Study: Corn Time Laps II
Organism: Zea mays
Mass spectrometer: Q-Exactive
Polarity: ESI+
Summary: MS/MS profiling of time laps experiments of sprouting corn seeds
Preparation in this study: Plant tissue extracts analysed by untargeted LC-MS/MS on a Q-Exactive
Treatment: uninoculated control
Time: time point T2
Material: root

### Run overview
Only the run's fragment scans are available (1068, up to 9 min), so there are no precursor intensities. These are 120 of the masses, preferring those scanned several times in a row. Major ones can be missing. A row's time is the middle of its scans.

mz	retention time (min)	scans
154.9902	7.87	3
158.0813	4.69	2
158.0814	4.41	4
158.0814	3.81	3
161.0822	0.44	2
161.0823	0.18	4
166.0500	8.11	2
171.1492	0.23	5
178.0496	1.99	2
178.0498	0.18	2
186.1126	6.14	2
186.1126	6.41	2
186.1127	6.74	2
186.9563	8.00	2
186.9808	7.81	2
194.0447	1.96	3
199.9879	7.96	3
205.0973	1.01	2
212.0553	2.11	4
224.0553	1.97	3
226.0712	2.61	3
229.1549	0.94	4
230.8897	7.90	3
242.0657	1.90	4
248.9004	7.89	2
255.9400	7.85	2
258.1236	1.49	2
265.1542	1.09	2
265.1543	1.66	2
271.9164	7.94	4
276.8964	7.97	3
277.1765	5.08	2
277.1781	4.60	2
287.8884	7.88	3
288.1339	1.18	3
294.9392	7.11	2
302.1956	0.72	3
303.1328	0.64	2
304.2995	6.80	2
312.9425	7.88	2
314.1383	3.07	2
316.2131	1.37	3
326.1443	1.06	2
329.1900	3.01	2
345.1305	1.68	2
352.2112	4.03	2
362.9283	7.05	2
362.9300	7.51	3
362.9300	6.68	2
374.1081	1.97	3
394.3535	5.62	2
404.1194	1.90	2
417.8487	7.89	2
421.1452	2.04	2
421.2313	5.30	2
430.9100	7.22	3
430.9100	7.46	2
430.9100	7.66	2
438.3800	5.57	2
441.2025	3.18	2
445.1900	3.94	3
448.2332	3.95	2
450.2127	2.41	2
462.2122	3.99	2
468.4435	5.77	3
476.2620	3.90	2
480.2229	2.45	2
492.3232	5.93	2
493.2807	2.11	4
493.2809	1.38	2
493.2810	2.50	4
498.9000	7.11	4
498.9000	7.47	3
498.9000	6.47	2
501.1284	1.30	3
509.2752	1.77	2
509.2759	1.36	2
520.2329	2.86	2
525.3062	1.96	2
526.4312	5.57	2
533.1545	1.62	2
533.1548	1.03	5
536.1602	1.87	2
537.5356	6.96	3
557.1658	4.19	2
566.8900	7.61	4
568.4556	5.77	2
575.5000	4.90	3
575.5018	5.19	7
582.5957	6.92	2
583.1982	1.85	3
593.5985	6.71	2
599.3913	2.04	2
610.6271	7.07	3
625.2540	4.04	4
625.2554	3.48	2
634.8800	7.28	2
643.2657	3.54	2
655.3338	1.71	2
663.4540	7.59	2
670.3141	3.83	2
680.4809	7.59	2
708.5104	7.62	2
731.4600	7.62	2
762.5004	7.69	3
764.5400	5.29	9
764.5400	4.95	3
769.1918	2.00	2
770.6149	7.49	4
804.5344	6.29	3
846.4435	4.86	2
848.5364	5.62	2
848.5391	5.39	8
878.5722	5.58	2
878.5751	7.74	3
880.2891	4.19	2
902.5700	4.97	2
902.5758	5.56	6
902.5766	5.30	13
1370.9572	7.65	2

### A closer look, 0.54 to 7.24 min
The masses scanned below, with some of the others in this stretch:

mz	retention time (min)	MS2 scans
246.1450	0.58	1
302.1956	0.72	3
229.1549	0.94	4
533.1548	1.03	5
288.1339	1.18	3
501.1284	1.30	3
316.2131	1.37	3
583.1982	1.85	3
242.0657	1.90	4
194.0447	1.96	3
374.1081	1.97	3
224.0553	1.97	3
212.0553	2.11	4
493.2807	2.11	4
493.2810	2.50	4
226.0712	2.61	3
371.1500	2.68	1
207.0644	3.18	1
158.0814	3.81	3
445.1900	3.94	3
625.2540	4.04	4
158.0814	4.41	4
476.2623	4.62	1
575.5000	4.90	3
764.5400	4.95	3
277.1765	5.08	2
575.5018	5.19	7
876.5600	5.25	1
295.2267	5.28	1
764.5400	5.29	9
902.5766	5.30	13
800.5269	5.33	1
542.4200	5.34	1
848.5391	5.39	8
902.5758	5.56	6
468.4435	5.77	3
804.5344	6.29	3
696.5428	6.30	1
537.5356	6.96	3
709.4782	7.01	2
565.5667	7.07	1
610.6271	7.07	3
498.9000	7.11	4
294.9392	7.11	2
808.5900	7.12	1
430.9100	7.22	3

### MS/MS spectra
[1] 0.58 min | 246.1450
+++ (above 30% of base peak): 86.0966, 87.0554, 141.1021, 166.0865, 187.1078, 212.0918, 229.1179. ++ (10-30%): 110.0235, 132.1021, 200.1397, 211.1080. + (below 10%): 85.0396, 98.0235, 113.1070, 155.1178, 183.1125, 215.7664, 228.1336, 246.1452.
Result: Ion C10H20N3O4+, likely [M+H]+ of C10H19N3O4; structure open. Likely class: Carboxylic acids and derivatives.
Peak assignments:
  85.0396 C3H5N2O+
  86.0966 C5H12N+
  87.0554 C3H7N2O+
  98.0235 C4H4NO2+
  110.0235 C5H4NO2+
  113.1070 C6H13N2+
  132.1021 C6H14NO2+
  141.1021 C7H13N2O+
  155.1178 C8H15N2O+
  166.0865 C9H12NO2+
  183.1125 C9H15N2O2+
  187.1078 C8H15N2O3+
  200.1397 C9H18N3O2+
  211.1080 C10H15N2O3+
  228.1336 C10H18N3O3+
  229.1179 C10H17N2O4+
  246.1452 C10H20N3O4+ (precursor)
Chance of each structure for C10H19N3O4 [M+H]+:
  Asparaginyl-Isoleucine, CCC(C)C(NC(=O)C(N)CC(N)=O)C(=O)O (0.18)
  Asn-Leu, CC(C)CC(NC(=O)C(N)CC(N)=O)C(=O)O (0.04)
  something else (0.78)

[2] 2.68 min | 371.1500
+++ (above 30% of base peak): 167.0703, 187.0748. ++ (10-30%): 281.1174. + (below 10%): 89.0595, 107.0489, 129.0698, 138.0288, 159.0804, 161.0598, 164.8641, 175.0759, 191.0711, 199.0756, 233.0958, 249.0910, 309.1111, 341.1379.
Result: Best ion formula, uncertain: C21H23O6+.
Peak assignments:
  107.0489 C7H7O+
  129.0698 C10H9+
  159.0804 C11H11O+
  161.0598 C10H9O2+
  167.0703 C9H11O3+
  175.0759 C11H11O2+
  187.0748 C12H11O2+
  191.0711 C11H11O3+
  199.0756 C13H11O2+
  233.0958 C17H13O+
  249.0910 C17H13O2+
  281.1174 C18H17O3+
  309.1111 C19H17O4+
  341.1379 C20H21O5+
Chance of each structure for C21H24O7 [M+H-H2O]+:
  Simulanol, COc1cc(C2Oc3c(OC)cc(C=CCO)cc3C2CO)cc(OC)c1O (0.20)
  something else (0.80)

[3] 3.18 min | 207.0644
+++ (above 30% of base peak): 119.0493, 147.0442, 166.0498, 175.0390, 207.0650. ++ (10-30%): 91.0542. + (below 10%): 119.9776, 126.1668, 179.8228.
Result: Likely Sinapic acid, COc1cc(C=CC(=O)O)cc(OC)c1O (C11H12O5, [M+H-H2O]+). Likely class: Cinnamic acids and derivatives.
Peak assignments:
  91.0542 C7H7+ benzyl/tropylium
  119.0493 C8H7O+
  147.0442 C9H7O2+ coumaroyl acylium
  175.0390 C10H7O3+
  207.0650 C11H11O4+ (precursor)
Chance of each structure for C11H12O5 [M+H-H2O]+:
  Sinapic acid, COc1cc(C=CC(=O)O)cc(OC)c1O (0.90)
  something else (0.10)

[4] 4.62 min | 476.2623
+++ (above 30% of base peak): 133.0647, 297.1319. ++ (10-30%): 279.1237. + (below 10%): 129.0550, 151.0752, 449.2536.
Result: Best ion formula, uncertain: C26H38NO7+.
Peak assignments:
  133.0647 C9H9O+
  151.0752 C9H11O2+
  279.1237 C15H19O5+
  297.1319 C15H21O6+

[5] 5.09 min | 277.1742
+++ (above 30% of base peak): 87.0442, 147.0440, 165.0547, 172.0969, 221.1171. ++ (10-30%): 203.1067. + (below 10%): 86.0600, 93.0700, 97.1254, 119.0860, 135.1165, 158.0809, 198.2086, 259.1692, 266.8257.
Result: Best ion formula, uncertain: C12H25N2O5+. This scan alone may not settle the call.
Peak assignments:
  87.0442 C4H7O2+
  93.0700 C7H9+
  147.0440 C9H7O2+
  158.0809 C7H12NO3+
  172.0969 C8H14NO3+

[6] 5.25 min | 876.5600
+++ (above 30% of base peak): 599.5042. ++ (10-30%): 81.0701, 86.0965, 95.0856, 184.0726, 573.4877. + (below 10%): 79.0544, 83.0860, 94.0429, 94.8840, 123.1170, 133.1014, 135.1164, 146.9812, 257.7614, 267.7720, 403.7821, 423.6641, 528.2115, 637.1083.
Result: Ion C45H83NO13P+, likely [M+NH4]+ of C45H79O13P; structure open.
Peak assignments:
  79.0544 C6H7+
  81.0701 C6H9+
  83.0860 C6H11+
  95.0856 C7H11+
  123.1170 C9H15+
  133.1014 C10H13+
  135.1164 C10H15+
  184.0726 C5H15NO4P+
  573.4877 C37H65O4+
  599.5042 C39H67O4+

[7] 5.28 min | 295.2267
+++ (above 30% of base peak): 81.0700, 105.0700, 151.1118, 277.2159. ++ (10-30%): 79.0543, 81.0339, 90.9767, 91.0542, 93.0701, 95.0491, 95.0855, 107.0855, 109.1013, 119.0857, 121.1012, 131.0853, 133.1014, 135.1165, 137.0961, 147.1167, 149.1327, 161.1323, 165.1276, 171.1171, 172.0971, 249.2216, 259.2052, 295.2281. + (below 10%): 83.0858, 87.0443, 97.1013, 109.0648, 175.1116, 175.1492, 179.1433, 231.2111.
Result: A weak lead: FA 18:3;O, C18H30O3, [M+H]+.
Peak assignments:
  79.0543 C6H7+
  81.0339 C5H5O+
  81.0700 C6H9+
  83.0858 C6H11+
  87.0443 C4H7O2+
  91.0542 C7H7+
  93.0701 C7H9+
  95.0491 C6H7O+
  95.0855 C7H11+
  97.1013 C7H13+
  105.0700 C8H9+
  107.0855 C8H11+
  109.0648 C7H9O+
  109.1013 C8H13+
  119.0857 C9H11+
  121.1012 C9H13+
  131.0853 C10H11+
  133.1014 C10H13+
  135.1165 C10H15+
  137.0961 C9H13O+
  147.1167 C11H15+
  149.1327 C11H17+
  151.1118 C10H15O+
  161.1323 C12H17+
  165.1276 C11H17O+
  179.1433 C12H19O+
  231.2111 C17H27+
  249.2216 C17H29O+
  259.2052 C18H27O+
  277.2159 C18H29O2+
  295.2281 C18H31O3+ (precursor)

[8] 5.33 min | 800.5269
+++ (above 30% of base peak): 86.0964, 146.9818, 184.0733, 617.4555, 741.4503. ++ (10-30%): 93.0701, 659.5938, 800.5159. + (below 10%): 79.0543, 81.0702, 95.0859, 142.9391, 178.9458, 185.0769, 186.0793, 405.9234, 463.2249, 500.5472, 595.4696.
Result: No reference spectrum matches. No formula scored well. By mass alone: 95.0859 C7H11+, 93.0701 C7H9+, 86.0964 C5H12N+, 81.0702 C6H9+, 79.0543 C6H7+.

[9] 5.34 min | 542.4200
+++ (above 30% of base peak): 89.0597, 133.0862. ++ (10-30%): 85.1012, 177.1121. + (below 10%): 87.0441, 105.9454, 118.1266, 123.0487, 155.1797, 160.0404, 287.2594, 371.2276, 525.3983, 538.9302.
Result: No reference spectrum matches. No formula scored well. By mass alone: 133.0862 C6H13O3+, 89.0597 C4H9O2+, 85.1012 C6H13+. Possible markers: 133.0862 (polyethylene glycol unit), 89.0597 (polyethylene glycol unit).

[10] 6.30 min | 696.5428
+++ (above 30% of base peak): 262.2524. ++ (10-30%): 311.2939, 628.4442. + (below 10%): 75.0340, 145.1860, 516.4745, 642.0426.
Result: Best ion formula, uncertain: C40H74NO8+. Likely class: Sphingolipids.
Peak assignments:
  262.2524 C18H32N+
  311.2939 C20H39O2+

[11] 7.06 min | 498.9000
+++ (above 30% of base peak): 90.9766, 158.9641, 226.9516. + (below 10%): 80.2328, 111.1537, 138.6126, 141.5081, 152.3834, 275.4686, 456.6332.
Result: Likely salt cluster ion.

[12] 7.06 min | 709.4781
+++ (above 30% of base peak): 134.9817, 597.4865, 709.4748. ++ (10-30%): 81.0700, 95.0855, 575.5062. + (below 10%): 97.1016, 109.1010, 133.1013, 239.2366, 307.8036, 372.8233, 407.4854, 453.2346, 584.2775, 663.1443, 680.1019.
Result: Ion C38H71NaO8P+, likely [M+Na]+ of C38H71O8P; structure open. Likely class: Glycerophospholipids.
Peak assignments:
  81.0700 C6H9+
  95.0855 C7H11+
  133.1013 C10H13+
  134.9817 CH5NaO4P+
  575.5062 C37H67O4+
  709.4748 C38H71NaO8P+ (precursor)

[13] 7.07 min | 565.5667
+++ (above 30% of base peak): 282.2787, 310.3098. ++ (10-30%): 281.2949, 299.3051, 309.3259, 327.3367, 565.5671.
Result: [M+H]+ of C36H72N2O2; probably N-[2-(hexadecanoylamino)ethyl]octadecanamide, CCCCCCCCCCCCCCCCCC(=O)NCCNC(=O)CCCCCCCCCCCCCCC or a near isomer. Likely class: Fatty Acyls.
Peak assignments:
  281.2949 C18H37N2+
  282.2787 C18H36NO+
  299.3051 C18H39N2O+
  309.3259 C20H41N2+
  310.3098 C20H40NO+
  327.3367 C20H43N2O+
  565.5671 C36H73N2O2+ (precursor)

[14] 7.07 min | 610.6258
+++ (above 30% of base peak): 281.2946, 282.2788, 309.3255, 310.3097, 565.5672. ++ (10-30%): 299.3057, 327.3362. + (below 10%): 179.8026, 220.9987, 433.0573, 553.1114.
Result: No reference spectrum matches. Candidate ion formulas, none certain: C38H80N3O2+ 0.61. If right, neutral C38H79N3O2, [M+H]+. Assuming C38H80N3O2+: peaks explained: 565.5672 C36H73N2O2+, 327.3362 C20H43N2O+, 310.3097 C20H40NO+, 309.3255 C20H41N2+, 299.3057 C18H39N2O+, 282.2788 C18H36NO+, 281.2946 C18H37N2+. Losses from the precursor: C2H7N to 565.5672.

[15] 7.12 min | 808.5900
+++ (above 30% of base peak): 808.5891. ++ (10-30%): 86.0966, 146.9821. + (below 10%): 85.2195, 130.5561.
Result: Best ion formula, uncertain: C44H83NNaO10+. Another ion of the same compound would help confirm this.

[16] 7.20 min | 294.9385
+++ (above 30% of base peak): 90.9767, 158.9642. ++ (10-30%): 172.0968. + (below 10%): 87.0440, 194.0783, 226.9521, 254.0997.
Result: Likely salt cluster ion.

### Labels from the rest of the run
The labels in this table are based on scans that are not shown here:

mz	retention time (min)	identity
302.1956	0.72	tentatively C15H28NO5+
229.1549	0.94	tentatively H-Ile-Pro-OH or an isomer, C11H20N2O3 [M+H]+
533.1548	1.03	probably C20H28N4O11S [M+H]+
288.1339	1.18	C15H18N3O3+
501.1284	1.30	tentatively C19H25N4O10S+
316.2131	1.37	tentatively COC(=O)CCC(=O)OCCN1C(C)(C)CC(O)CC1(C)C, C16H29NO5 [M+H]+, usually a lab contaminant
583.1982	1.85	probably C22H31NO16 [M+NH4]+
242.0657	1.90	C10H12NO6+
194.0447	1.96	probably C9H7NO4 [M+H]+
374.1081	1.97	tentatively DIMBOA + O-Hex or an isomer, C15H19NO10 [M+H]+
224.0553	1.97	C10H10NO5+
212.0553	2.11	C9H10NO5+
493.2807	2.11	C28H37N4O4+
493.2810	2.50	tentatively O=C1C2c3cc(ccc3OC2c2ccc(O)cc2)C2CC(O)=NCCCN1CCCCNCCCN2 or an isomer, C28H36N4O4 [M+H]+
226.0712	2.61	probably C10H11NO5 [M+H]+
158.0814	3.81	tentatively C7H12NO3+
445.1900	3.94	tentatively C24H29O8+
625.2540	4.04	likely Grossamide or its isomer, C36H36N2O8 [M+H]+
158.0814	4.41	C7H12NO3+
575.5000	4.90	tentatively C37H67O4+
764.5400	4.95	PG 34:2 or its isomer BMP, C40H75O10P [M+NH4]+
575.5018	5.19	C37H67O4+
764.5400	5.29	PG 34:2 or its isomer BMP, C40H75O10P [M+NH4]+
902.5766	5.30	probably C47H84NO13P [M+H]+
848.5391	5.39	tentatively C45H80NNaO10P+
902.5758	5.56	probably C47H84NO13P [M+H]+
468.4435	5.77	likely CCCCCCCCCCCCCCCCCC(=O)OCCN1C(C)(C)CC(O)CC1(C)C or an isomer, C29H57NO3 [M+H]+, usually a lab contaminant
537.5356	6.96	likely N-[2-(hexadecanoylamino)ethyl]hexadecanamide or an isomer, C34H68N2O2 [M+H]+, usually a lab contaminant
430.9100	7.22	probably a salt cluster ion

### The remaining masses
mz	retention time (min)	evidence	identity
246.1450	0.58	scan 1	probably C10H19N3O4 [M+H]+
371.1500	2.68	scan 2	tentatively C21H23O6+
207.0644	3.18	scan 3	likely Sinapic acid, C11H12O5 [M+H-H2O]+
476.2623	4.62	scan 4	tentatively C26H38NO7+
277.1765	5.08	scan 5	tentatively C12H25N2O5+
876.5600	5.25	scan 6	probably C45H79O13P [M+NH4]+
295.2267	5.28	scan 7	tentatively FA 18:3;O, C18H30O3 [M+H]+
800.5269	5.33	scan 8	not assigned
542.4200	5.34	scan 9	not assigned
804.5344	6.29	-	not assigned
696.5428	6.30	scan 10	tentatively C40H74NO8+
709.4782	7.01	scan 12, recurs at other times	probably C38H71O8P [M+Na]+ (perhaps background, or a peak's tail)
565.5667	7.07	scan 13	likely N-[2-(hexadecanoylamino)ethyl]octadecanamide or an isomer, C36H72N2O2 [M+H]+, usually a lab contaminant
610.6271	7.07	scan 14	not assigned
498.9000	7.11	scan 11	probably a salt cluster ion
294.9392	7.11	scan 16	probably a salt cluster ion
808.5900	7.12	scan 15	tentatively C44H83NNaO10+